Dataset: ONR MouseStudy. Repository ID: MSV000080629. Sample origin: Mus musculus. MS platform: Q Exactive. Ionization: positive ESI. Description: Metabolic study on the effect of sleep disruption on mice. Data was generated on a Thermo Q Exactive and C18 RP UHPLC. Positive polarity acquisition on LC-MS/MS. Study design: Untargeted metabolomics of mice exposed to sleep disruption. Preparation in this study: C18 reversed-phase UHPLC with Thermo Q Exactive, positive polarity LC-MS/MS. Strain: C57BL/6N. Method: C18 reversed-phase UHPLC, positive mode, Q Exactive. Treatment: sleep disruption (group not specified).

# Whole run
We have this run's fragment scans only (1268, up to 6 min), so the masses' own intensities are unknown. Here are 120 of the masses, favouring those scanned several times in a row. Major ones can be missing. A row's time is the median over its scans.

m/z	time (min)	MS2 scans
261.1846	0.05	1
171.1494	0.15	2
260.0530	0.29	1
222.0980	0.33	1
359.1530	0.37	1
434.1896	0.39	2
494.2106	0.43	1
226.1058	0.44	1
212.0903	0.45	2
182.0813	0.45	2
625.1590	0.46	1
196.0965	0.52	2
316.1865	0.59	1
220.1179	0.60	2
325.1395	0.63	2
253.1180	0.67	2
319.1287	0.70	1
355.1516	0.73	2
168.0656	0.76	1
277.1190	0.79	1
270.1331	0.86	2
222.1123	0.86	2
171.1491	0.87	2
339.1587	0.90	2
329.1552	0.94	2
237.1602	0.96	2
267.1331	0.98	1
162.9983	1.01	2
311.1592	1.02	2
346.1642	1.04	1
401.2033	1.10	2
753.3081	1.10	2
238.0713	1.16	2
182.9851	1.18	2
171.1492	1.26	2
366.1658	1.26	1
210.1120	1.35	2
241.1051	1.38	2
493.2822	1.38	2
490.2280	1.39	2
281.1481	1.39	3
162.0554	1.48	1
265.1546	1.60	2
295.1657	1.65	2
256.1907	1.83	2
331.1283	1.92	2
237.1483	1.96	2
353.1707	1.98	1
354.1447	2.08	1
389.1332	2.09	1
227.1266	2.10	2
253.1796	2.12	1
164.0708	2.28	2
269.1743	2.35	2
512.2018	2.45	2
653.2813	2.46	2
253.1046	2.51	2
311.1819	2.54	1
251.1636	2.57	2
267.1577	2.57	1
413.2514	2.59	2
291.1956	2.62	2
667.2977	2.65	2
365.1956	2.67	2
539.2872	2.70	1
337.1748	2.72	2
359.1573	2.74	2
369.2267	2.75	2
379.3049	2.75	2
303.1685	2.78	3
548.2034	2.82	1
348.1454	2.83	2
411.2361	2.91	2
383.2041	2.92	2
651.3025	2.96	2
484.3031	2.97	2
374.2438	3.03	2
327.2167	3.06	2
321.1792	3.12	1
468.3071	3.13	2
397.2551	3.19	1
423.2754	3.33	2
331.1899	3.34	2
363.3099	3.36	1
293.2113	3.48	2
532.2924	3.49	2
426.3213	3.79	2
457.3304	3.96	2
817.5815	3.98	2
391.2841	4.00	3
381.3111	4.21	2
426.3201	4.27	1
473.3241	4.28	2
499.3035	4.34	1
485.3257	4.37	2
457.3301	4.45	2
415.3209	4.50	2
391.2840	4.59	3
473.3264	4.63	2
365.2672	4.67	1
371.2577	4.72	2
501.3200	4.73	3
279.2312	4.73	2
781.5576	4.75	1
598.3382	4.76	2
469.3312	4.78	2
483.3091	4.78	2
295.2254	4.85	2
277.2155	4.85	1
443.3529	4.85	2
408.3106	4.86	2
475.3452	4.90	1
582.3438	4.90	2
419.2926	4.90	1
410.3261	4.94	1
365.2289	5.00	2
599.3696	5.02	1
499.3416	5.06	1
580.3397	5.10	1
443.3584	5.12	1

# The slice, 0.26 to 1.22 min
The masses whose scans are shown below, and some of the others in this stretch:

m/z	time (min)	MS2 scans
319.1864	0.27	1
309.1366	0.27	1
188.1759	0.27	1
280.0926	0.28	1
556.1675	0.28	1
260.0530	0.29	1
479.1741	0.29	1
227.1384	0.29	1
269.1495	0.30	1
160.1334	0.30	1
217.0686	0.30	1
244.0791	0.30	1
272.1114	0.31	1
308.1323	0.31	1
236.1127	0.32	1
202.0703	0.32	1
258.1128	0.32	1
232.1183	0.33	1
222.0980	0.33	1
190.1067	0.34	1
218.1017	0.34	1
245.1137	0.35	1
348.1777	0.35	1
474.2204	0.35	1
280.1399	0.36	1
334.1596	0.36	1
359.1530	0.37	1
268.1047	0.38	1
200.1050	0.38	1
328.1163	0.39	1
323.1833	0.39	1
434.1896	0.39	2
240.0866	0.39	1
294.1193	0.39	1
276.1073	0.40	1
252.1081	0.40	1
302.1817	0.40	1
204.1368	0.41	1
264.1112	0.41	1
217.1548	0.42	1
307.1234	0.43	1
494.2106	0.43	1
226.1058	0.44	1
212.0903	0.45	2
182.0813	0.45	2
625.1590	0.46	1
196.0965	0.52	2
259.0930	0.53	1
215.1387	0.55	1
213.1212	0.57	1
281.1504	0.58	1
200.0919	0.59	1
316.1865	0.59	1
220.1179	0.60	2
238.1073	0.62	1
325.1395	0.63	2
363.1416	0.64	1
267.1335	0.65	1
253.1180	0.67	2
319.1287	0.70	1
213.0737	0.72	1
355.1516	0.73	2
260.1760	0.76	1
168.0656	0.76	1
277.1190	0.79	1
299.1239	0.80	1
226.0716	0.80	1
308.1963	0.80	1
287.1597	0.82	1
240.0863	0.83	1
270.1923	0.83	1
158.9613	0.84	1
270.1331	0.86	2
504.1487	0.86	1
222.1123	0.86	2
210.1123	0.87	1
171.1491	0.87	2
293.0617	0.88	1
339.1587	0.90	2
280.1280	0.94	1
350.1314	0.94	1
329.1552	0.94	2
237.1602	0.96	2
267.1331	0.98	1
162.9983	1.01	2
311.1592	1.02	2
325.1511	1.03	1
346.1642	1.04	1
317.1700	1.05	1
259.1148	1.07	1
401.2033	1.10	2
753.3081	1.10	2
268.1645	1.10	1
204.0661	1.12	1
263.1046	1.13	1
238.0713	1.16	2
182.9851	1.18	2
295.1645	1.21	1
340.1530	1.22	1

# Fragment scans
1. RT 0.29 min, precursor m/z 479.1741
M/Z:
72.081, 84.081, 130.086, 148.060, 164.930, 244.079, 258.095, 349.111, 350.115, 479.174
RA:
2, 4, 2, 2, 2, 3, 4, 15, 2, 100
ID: Ranked ion formulas (unconfirmed): C25H27N4O4S+, score 0.18. By mass alone: 84.081 C5H10N+, 72.081 C4H10N+. Possible markers: 84.081 (lysine or pipecolate immonium).

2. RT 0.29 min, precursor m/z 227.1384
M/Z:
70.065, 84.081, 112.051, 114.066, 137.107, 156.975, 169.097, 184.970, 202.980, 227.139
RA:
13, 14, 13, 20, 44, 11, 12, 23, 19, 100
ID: The ion is C11H19N2O3+. This scan alone may not settle the call.

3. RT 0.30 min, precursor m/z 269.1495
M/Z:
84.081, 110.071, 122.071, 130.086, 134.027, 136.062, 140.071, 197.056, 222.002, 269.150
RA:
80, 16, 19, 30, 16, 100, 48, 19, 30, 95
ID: Ion formula probably C13H21N2O4+. This spectrum alone may not be enough to confirm it.

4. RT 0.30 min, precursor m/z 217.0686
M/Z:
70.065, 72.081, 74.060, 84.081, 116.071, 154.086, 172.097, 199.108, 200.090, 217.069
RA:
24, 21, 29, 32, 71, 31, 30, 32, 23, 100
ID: By mass alone: 74.060 C3H8NO+, 70.065 C4H8N+. Possible markers: 70.065 (proline immonium).

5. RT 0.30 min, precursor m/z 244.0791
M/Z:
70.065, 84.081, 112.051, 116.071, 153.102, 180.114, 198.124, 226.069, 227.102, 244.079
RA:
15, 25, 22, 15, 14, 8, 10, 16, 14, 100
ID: The ion is C8H15NNaO6+. This scan alone may not settle the call.

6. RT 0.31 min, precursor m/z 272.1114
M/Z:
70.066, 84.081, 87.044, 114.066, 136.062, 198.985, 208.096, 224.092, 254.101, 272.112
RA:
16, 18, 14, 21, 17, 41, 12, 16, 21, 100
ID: Ion formula probably C12H18NO6+. This ion alone may not settle the call. Confidence 0.57.
Peak assignments:
  70.066 C4H8N+
  84.081 C5H10N+
  87.044 C4H7O2+
  208.096 C11H14NO3+ (CH2O2 + H2O lost)
  224.092 C11H14NO4+ (CH4O2 lost)
  254.101 C12H16NO5+ (H2O lost)
  272.112 C12H18NO6+ (precursor)

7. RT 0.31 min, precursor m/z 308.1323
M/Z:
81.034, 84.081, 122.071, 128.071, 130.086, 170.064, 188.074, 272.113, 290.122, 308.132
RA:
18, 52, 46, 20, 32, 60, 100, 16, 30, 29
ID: Ion formula probably C12H22NO8+. This spectrum alone may not be enough to confirm it.

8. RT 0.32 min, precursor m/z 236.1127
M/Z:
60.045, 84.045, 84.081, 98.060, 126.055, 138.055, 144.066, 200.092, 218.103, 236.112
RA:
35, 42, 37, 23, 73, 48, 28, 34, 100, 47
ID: The ion is C9H18NO6+. Confidence 1.00. Class: Organooxygen compounds.
Peak assignments:
  60.045 C2H6NO+
  84.045 C4H6NO+
  84.081 C5H10N+
  98.060 C5H8NO+
  126.055 C6H8NO2+
  138.055 C7H8NO2+
  144.066 C6H10NO3+ (C3H8O3 lost)
  200.092 C9H14NO4+ (2 H2O lost)
  218.103 C9H16NO5+ (H2O lost)
  236.112 C9H18NO6+ (precursor)

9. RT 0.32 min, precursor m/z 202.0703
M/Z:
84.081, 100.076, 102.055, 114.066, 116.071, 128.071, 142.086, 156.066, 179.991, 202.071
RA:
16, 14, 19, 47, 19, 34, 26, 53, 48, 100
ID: Ion C8H12NO5+, likely [M+H]+ of C8H11NO5; structure open. Confidence 0.75.
Peak assignments:
  84.081 C5H10N+
  100.076 C5H10NO+
  102.055 C4H8NO2+
  116.071 C5H10NO2+ (C3H2O3 lost)
  128.071 C6H10NO2+ (C2H2O3 lost)
  156.066 C7H10NO3+ (CH2O2 lost)
  202.071 C8H12NO5+ (precursor)

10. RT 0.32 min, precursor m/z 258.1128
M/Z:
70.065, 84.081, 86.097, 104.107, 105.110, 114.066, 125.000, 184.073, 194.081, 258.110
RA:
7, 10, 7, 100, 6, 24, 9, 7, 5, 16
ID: Ranked ion formulas (unconfirmed): C15H16NO3+, score 0.83. Assuming C15H16NO3+: fragments: 194.081 C10H12NO3+, 84.081 C5H10N+, 70.065 C4H8N+.

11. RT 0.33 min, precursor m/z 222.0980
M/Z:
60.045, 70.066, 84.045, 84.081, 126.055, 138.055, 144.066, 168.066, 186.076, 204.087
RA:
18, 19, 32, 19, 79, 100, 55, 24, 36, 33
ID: [M+H]+ of C8H15NO6; probably N-acetylglucosamine, CC(=O)NC1C(O)OC(CO)C(O)C1O or a near isomer. Confidence 0.72. Class: Organooxygen compounds.
Peak assignments:
  60.045 C2H6NO+
  70.066 C4H8N+
  84.045 C4H6NO+
  84.081 C5H10N+
  126.055 C6H8NO2+
  138.055 C7H8NO2+
  144.066 C6H10NO3+ (C2H6O3 lost)
  168.066 C8H10NO3+ (3 H2O lost)
  186.076 C8H12NO4+ (2 H2O lost)
  204.087 C8H14NO5+ (H2O lost)

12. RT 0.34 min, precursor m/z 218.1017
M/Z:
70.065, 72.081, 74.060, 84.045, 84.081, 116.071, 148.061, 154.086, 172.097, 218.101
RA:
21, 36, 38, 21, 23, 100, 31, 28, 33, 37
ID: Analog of H-thr-pro-oh (CC(O)C(N)C(=O)N1CCCC1C(=O)O); mass difference +0.9840, +O -HN. So [M+H]+ of C9H15NO5. The link is tentative.
Peak assignments:
  70.065 C4H8N+
  72.081 C4H10N+
  74.060 C3H8NO+
  84.045 C4H6NO+
  84.081 C5H10N+
  116.071 C5H10NO2+
  148.061 C5H10NO4+ (C4H6O lost)
  154.086 C8H12NO2+ (CH2O2 + H2O lost)
  172.097 C8H14NO3+ (CH2O2 lost)
  218.101 C9H16NO5+ (precursor)

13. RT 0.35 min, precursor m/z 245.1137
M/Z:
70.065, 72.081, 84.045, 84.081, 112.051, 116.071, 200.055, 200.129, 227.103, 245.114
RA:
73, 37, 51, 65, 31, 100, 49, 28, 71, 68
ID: Ion C10H17N2O5+, likely [M+H]+ of C10H16N2O5; structure open. Confidence 0.96.
Candidates for C10H16N2O5 [M+H]+, with the chance of each:
  Glu-Pro, NC(CCC(=O)O)C(=O)N1CCCC1C(=O)O (0.33)
  gamma-Glutamylproline, NC(CCC(=O)N1CCCC1C(=O)O)C(=O)O (0.03)
  none of these (0.64)
Peak assignments:
  70.065 C4H8N+
  72.081 C4H10N+
  84.045 C4H6NO+
  84.081 C5H10N+
  116.071 C5H10NO2+
  200.055 C8H10NO5+ (C2H7N lost)
  227.103 C10H15N2O4+ (H2O lost)
  245.114 C10H17N2O5+ (precursor)

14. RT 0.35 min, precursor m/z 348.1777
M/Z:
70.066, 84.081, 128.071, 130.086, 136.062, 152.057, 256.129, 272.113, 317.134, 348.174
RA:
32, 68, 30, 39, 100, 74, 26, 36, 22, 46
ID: Ion C14H26N3O7+, likely [M+H]+ of C14H25N3O7; structure open. This scan alone may not settle the call. Confidence 0.82.
Candidates for C14H25N3O7 [M+H]+, with the chance of each:
  Leu-Ser-Glu, CC(C)CC(N)C(=O)NC(CO)C(=O)NC(CCC(=O)O)C(=O)O (0.12)
  none of these (0.88)
Peak assignments:
  70.066 C4H8N+
  84.081 C5H10N+
  128.071 C6H10NO2+
  130.086 C6H12NO2+
  256.129 C11H18N3O4+ (C3H8O3 lost)
  272.113 C12H18NO6+ (C2H8N2O lost)
  317.134 C13H21N2O7+ (CH5N lost)
  348.174 C14H26N3O7+ (precursor)

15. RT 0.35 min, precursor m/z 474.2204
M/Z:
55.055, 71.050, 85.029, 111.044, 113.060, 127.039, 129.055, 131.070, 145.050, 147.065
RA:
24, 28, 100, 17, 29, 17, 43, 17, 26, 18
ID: Ranked ion formulas (unconfirmed): C18H36NO13+, score 0.24. By mass alone: 131.070 C6H11O3+, 129.055 C6H9O3+, 113.060 C6H9O2+, 111.044 C6H7O2+, 85.029 C4H5O2+, 71.050 C4H7O+, 55.055 C4H7+.

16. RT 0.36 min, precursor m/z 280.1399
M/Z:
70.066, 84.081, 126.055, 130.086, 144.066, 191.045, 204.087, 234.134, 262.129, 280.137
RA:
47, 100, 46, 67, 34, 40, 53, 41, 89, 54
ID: Ranked ion formulas (unconfirmed): C11H22NO7+, score 0.52; C12H26NO2S2+, score 0.10. The first would be C11H21NO7 as [M+H]+. Assuming C11H22NO7+: assigned product ions: 262.129 C11H20NO6+, 234.134 C10H20NO5+, 204.087 C8H14NO5+, 144.066 C6H10NO3+, 130.086 C6H12NO2+, 126.055 C6H8NO2+, 84.081 C5H10N+, 70.066 C4H8N+. Precursor loses H2O to 262.129, CH2O2 to 234.134.

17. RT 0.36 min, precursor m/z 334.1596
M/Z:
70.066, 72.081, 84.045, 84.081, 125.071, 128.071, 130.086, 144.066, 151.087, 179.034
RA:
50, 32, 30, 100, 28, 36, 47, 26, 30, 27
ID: Ion formula probably C13H24N3O7+. This scan alone may not settle the call. Confidence 0.69.
Peak assignments:
  70.066 C4H8N+
  72.081 C4H10N+
  84.045 C4H6NO+
  84.081 C5H10N+
  125.071 C6H9N2O+
  128.071 C6H10NO2+
  130.086 C6H12NO2+
  144.066 C6H10NO3+
  151.087 C8H11N2O+
  179.034 C9H7O4+

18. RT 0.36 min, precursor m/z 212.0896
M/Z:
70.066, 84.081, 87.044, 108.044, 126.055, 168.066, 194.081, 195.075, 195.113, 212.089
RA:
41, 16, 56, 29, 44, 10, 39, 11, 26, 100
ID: Ion C8H15NNaO4+, likely [M+Na]+ of C8H15NO4; structure open. Confidence 0.87. Class: Carboxylic acids and derivatives. This ion alone may not settle the call.
Peak assignments:
  70.066 C4H8N+
  84.081 C5H10N+
  87.044 C4H7O2+
  108.044 C6H6NO+
  126.055 C6H8NO2+
  212.089 C8H15NNaO4+ (precursor)

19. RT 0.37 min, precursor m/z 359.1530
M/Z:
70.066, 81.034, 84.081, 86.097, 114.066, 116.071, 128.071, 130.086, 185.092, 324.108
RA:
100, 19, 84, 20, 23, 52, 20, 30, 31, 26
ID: Ion formula probably C12H24N4NaO7+. This ion alone may not settle the call. Confidence 0.53.
Peak assignments:
  70.066 C4H8N+
  81.034 C5H5O+
  84.081 C5H10N+
  86.097 C5H12N+
  114.066 C4H8N3O+
  116.071 C5H10NO2+
  128.071 C6H10NO2+
  130.086 C6H12NO2+
  185.092 C8H13N2O3+

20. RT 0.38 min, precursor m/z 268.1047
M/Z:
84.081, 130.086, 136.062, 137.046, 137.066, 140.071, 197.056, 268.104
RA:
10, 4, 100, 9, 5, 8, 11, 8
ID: [M+H]+ of C10H13N5O4, probably Adenosine, Nc1ncnc2c1ncn2C1OC(CO)C(O)C1O. Confidence 0.71.
Candidates for C10H13N5O4 [M+H]+, with the chance of each:
  Adenosine, Nc1ncnc2c1ncn2C1OC(CO)C(O)C1O (0.71)
  none of these (0.29)
Peak assignments:
  84.081 C5H10N+
  136.062 C5H6N5+ protonated adenine
  137.046 C5H5N4O+
  140.071 C7H10NO2+
  197.056 C8H9N2O4+ (C2H5N3 lost)
  268.104 C10H14N5O4+ (precursor)

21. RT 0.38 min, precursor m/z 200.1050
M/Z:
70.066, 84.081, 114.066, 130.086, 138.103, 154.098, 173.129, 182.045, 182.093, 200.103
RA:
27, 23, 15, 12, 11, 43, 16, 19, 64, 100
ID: Ion C8H14N3O3+, likely [M+H]+ of C8H13N3O3; structure open. Confidence 0.76.
Peak assignments:
  70.066 C4H8N+
  84.081 C5H10N+
  114.066 C4H8N3O+ (C4H6O2 lost)
  130.086 C6H12NO2+ (C2H2N2O lost)
  138.103 C7H12N3+ (CH2O3 lost)
  154.098 C7H12N3O+ (CH2O2 lost)
  182.093 C8H12N3O2+ (H2O lost)
  200.103 C8H14N3O3+ (precursor)

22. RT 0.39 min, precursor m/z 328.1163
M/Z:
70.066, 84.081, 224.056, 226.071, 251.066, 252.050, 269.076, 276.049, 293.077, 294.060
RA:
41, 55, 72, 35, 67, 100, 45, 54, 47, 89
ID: Likely metal adduct ion. Confidence 0.56.

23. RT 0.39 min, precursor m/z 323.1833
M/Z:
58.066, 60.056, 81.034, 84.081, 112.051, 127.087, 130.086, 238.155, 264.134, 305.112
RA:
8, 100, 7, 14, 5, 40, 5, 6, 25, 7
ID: Ion formula probably C14H23N6O3+. Confidence 0.58.
Peak assignments:
  58.066 C3H8N+
  81.034 C5H5O+
  84.081 C5H10N+
  112.051 C4H6N3O+
  127.087 C6H11N2O+
  130.086 C6H12NO2+
  238.155 C12H20N3O2+ (C2H3N3O lost)
  264.134 C13H18N3O3+ (CH5N3 lost)

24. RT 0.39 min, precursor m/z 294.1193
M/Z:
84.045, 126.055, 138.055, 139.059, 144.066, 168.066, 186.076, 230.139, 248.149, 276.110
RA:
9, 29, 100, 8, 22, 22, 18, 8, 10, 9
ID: [M+H]+ of C11H19NO8; best candidate, uncertain: N-Acetylmuramic Acid, CC(=O)NC1C(O)OC(CO)C(O)C1OC(C)C(=O)O. Confidence 0.62. Class: Organooxygen compounds.
Candidates for C11H19NO8 [M+H]+, with the chance of each:
  N-Acetylmuramic Acid, CC(=O)NC1C(O)OC(CO)C(O)C1OC(C)C(=O)O (0.69)
  none of these (0.31)
Peak assignments:
  84.045 C4H6NO+
  126.055 C6H8NO2+
  138.055 C7H8NO2+
  144.066 C6H10NO3+
  168.066 C8H10NO3+
  186.076 C8H12NO4+

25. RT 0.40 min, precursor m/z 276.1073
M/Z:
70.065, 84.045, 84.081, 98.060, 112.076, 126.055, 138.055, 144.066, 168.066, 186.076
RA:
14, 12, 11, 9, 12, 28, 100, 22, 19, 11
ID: [M+H-H2O]+ of C11H19NO8, probably N-Acetylmuramic Acid, CC(=O)NC1C(O)OC(CO)C(O)C1OC(C)C(=O)O. Confidence 0.74. Class: Organooxygen compounds.
Candidates, with the chance of each:
  N-Acetylmuramic Acid, CC(=O)NC1C(O)OC(CO)C(O)C1OC(C)C(=O)O as [M+H-H2O]+ (0.74)
  CC(O)=NC1C2OCC(O2)C(O)C1OC(C)C(=O)O as [M+H]+ (0.13)
  none of these (0.13)
Peak assignments:
  70.065 C4H8N+
  84.045 C4H6NO+
  84.081 C5H10N+
  98.060 C5H8NO+
  112.076 C6H10NO+
  126.055 C6H8NO2+
  138.055 C7H8NO2+
  144.066 C6H10NO3+
  168.066 C8H10NO3+
  186.076 C8H12NO4+ (C3H6O3 lost)

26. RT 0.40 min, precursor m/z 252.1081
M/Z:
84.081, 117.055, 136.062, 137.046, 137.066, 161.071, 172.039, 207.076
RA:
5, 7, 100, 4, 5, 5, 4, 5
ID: [M+H]+ of C10H13N5O3; best candidate, uncertain: Deoxyadenosine, Nc1ncnc2c1ncn2C1CC(O)C(CO)O1. Confidence 0.54.
Candidates for C10H13N5O3 [M+H]+, with the chance of each:
  Deoxyadenosine, Nc1ncnc2c1ncn2C1CC(O)C(CO)O1 (0.54)
  5'-deoxyadenosine, CC1OC(n2cnc3c(N)ncnc32)C(O)C1O (0.05)
  none of these (0.41)
Peak assignments:
  84.081 C5H10N+
  117.055 C5H9O3+
  136.062 C5H6N5+
  137.046 C5H5N4O+
  161.071 C9H9N2O+ (CH5N3O2 lost)

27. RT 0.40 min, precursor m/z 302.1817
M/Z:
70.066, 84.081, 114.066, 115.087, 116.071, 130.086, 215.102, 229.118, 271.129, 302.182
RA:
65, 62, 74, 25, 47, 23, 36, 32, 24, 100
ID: Ranked ion formulas (unconfirmed): C12H24N5O4+, score 0.28. By mass alone: 115.087 C5H11N2O+, 84.081 C5H10N+, 70.066 C4H8N+. Possible markers: 84.081 (lysine or pipecolate immonium), 70.066 (proline immonium).

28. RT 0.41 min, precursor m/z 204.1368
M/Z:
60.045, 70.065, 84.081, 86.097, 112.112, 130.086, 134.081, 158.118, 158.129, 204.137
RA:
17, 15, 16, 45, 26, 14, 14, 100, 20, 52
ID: Ion formula probably C13H18NO+. This spectrum alone may not be enough to confirm it.

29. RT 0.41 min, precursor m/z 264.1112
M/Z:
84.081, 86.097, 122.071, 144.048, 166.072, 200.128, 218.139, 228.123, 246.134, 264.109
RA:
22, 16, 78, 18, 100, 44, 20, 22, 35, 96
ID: By mass alone: 86.097 C5H12N+, 84.081 C5H10N+. Possible markers: 86.097 (leucine or isoleucine immonium), 84.081 (lysine or pipecolate immonium).

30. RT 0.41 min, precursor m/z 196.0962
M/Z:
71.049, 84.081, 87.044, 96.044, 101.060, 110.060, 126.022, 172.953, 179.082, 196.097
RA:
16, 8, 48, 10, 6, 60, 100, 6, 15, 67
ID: Ion C10H14NO3+, likely [M+H]+ of C10H13NO3; structure open. Confidence 0.85.
Peak assignments:
  71.049 C4H7O+
  84.081 C5H10N+
  87.044 C4H7O2+
  96.044 C5H6NO+
  101.060 C5H9O2+ (C5H5NO lost)
  110.060 C6H8NO+ (C4H6O2 lost)
  196.097 C10H14NO3+ (precursor)

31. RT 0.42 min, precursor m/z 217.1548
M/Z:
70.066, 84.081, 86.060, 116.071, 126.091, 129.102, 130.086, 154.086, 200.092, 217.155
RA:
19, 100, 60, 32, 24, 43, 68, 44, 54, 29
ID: Ion C10H21N2O3+, likely [M+H]+ of C10H20N2O3; structure open. Confidence 0.90. Class: Carboxylic acids and derivatives.
Candidates for C10H20N2O3 [M+H]+, with the chance of each:
  Lys-C4:0, CCCC(=O)NC(CCCCN)C(=O)O (0.12)
  none of these (0.88)
Peak assignments:
  70.066 C4H8N+
  84.081 C5H10N+
  86.060 C4H8NO+
  116.071 C5H10NO2+
  126.091 C7H12NO+ (C3H9NO2 lost)
  129.102 C6H13N2O+ (C4H8O2 lost)
  130.086 C6H12NO2+ (C4H9NO lost)
  154.086 C8H12NO2+
  217.155 C10H21N2O3+ (precursor)

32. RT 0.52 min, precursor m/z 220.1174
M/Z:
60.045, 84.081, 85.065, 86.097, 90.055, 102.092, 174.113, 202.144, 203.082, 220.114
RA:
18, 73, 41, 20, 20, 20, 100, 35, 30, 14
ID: Ion C9H18NO5+, likely [M+H]+ of C9H17NO5; structure open. Confidence 0.96. Class: Carboxylic acids and derivatives.
Peak assignments:
  60.045 C2H6NO+
  84.081 C5H10N+
  85.065 C5H9O+
  86.097 C5H12N+
  90.055 C3H8NO2+
  102.092 C5H12NO+
  174.113 C8H16NO3+ (CH2O2 lost)

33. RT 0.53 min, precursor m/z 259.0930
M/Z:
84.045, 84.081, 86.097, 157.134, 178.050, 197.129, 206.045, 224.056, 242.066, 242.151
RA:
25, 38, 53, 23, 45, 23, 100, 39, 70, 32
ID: The ion is C10H15N2O6+. Confidence 1.00.
Peak assignments:
  84.045 C4H6NO+
  84.081 C5H10N+
  86.097 C5H12N+
  178.050 C9H8NO3+
  206.045 C10H8NO4+ (2 H2O + NH3 lost)
  224.056 C10H10NO5+ (H2O + NH3 lost)
  242.066 C10H12NO6+ (NH3 lost)

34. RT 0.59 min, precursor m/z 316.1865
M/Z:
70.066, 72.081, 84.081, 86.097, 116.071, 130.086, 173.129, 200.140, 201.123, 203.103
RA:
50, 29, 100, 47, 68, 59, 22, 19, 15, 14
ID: Ion C14H26N3O5+, likely [M+H]+ of C14H25N3O5; structure open. Confidence 0.99.
Candidates for C14H25N3O5 [M+H]+, with the chance of each:
  Leu-Ser-Pro, CC(C)CC(N)C(=O)NC(CO)C(=O)N1CCCC1C(=O)O (0.07)
  Thr-Val-Pro, CC(C)C(NC(=O)C(N)C(C)O)C(=O)N1CCCC1C(=O)O (0.06)
  Ser-Leu-Pro, CC(C)CC(NC(=O)C(N)CO)C(=O)N1CCCC1C(=O)O (0.04)
  Ser-Ile-Pro, CCC(C)C(NC(=O)C(N)CO)C(=O)N1CCCC1C(=O)O (0.03)
  none of these (0.80)
Peak assignments:
  70.066 C4H8N+
  72.081 C4H10N+
  84.081 C5H10N+
  86.097 C5H12N+
  116.071 C5H10NO2+
  130.086 C6H12NO2+
  173.129 C8H17N2O2+
  200.140 C9H18N3O2+
  201.123 C9H17N2O3+
  203.103 C8H15N2O4+

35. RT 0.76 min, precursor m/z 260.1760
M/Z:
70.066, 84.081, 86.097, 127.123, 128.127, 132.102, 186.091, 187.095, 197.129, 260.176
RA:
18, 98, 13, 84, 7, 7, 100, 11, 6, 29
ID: Ranked ion formulas (unconfirmed): C15H22N3O+, score 0.20. By mass alone: 127.123 C7H15N2+, 86.097 C5H12N+, 84.081 C5H10N+, 70.066 C4H8N+. Possible markers: 84.081 (lysine or pipecolate immonium), 70.066 (proline immonium).

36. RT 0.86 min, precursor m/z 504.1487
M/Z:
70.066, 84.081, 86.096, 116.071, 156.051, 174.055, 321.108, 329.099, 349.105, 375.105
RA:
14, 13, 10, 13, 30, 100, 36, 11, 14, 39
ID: Ion formula probably C20H22N7O9+. Confidence 0.66. Class: Carboxylic acids and derivatives.
Peak assignments:
  70.066 C4H8N+
  84.081 C5H10N+
  86.096 C5H12N+
  116.071 C5H10NO2+
  174.055 C10H8NO2+
  375.105 C15H15N6O6+

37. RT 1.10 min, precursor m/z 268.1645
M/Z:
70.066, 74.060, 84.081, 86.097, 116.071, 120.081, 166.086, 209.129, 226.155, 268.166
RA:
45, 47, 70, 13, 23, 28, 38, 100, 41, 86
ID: Ion formula probably C13H22N3O3+. Confidence 0.74.
Peak assignments:
  70.066 C4H8N+
  74.060 C3H8NO+
  84.081 C5H10N+
  86.097 C5H12N+
  116.071 C5H10NO2+
  120.081 C8H10N+
  166.086 C9H12NO2+
  209.129 C11H17N2O2+ (C2H5NO lost)
  226.155 C11H20N3O2+ (C2H2O lost)
  268.166 C13H22N3O3+ (precursor)

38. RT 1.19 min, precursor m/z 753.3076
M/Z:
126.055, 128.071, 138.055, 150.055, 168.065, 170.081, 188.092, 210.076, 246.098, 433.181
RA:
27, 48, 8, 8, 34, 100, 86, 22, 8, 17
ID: Ranked ion formulas (unconfirmed): C35H49N2O16+, score 0.12. By mass alone: 170.081 C8H12NO3+, 138.055 C7H8NO2+, 126.055 C6H8NO2+.

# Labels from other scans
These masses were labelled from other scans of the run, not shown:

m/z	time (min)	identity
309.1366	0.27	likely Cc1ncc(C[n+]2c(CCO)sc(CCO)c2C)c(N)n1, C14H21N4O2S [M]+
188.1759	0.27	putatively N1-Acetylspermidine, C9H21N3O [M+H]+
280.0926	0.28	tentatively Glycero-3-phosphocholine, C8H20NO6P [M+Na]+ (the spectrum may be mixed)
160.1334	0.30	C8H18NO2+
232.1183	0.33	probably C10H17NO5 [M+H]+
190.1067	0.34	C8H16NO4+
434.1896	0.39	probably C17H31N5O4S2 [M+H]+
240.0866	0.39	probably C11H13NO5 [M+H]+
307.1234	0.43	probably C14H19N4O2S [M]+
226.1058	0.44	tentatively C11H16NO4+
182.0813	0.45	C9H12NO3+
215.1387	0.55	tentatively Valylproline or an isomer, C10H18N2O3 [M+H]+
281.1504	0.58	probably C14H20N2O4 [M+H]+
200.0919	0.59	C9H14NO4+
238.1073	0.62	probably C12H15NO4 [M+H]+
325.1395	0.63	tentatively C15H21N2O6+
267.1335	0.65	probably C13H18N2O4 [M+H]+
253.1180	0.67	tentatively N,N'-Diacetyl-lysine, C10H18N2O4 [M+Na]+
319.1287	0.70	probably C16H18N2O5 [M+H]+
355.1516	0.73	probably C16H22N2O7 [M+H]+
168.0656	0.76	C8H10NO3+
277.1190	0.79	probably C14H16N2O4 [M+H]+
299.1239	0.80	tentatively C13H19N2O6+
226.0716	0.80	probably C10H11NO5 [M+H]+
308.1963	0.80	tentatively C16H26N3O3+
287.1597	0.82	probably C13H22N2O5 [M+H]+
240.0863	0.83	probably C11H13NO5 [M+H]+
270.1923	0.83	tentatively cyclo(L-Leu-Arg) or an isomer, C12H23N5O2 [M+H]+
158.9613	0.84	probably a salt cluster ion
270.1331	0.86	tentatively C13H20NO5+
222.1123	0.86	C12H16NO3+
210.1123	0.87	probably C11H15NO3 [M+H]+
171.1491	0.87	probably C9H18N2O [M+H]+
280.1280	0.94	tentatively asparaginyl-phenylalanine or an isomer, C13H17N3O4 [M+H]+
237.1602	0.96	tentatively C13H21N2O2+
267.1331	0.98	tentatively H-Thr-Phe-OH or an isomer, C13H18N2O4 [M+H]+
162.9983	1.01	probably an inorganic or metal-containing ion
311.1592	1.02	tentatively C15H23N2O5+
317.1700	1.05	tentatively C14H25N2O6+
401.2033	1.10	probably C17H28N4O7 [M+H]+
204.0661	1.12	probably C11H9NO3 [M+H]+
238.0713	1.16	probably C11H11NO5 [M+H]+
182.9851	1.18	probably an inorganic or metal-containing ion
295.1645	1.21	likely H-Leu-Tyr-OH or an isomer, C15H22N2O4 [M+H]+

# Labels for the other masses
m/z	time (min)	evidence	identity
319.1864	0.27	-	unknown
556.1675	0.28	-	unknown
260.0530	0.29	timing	probably [M+K]+ of the molecule that gives 222.0980 (likely N-acetylglucosamine or an isomer)
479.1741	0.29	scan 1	unknown
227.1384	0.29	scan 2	probably C11H19N2O3+
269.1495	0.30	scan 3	tentatively C13H21N2O4+
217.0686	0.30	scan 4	unknown
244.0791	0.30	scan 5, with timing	probably [M+Na]+ of the molecule that gives 222.0980 (likely N-acetylglucosamine or an isomer)
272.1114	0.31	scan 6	tentatively C12H18NO6+
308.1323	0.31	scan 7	tentatively C12H22NO8+
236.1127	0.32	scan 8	C9H18NO6+
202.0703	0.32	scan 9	probably C8H11NO5 [M+H]+
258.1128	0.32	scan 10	unknown
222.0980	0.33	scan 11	likely N-acetylglucosamine or an isomer, C8H15NO6 [M+H]+
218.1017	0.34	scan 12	probably C9H15NO5 [M+H]+
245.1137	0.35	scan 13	probably C10H16N2O5 [M+H]+
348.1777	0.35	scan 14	probably C14H25N3O7 [M+H]+
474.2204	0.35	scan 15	unknown
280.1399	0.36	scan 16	unknown
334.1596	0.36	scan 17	tentatively C13H24N3O7+
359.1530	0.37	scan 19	tentatively C12H24N4NaO7+
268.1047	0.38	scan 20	likely Adenosine, C10H13N5O4 [M+H]+
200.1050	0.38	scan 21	probably C8H13N3O3 [M+H]+
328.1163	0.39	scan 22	probably a metal adduct ion
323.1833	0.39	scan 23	tentatively C14H23N6O3+
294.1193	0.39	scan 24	tentatively N-Acetylmuramic Acid, C11H19NO8 [M+H]+
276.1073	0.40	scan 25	likely N-Acetylmuramic Acid, C11H19NO8 [M+H-H2O]+
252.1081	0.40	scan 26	tentatively Deoxyadenosine, C10H13N5O3 [M+H]+
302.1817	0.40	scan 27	unknown
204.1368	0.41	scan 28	tentatively C13H18NO+
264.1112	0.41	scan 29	unknown
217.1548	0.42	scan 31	probably C10H20N2O3 [M+H]+
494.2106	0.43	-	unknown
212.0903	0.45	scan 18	probably C8H15NO4 [M+Na]+
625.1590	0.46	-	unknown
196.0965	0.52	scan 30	probably C10H13NO3 [M+H]+
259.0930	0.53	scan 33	C10H15N2O6+
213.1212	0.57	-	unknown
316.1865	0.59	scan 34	probably C14H25N3O5 [M+H]+
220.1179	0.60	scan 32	probably C9H17NO5 [M+H]+
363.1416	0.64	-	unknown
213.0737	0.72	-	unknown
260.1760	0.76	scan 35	unknown
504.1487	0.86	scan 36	tentatively C20H22N7O9+
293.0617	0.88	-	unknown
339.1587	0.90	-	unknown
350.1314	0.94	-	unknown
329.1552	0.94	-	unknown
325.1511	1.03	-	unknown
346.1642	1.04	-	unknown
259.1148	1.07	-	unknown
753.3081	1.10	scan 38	unknown
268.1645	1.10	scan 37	tentatively C13H22N3O3+
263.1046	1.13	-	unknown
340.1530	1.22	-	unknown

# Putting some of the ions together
- At 0.33 min, 3 masses probably come from one molecule, likely N-acetylglucosamine or an isomer (C8H15NO6): 222.0980 [M+H]+, 244.0791 [M+Na]+ and 260.0530 [M+K]+.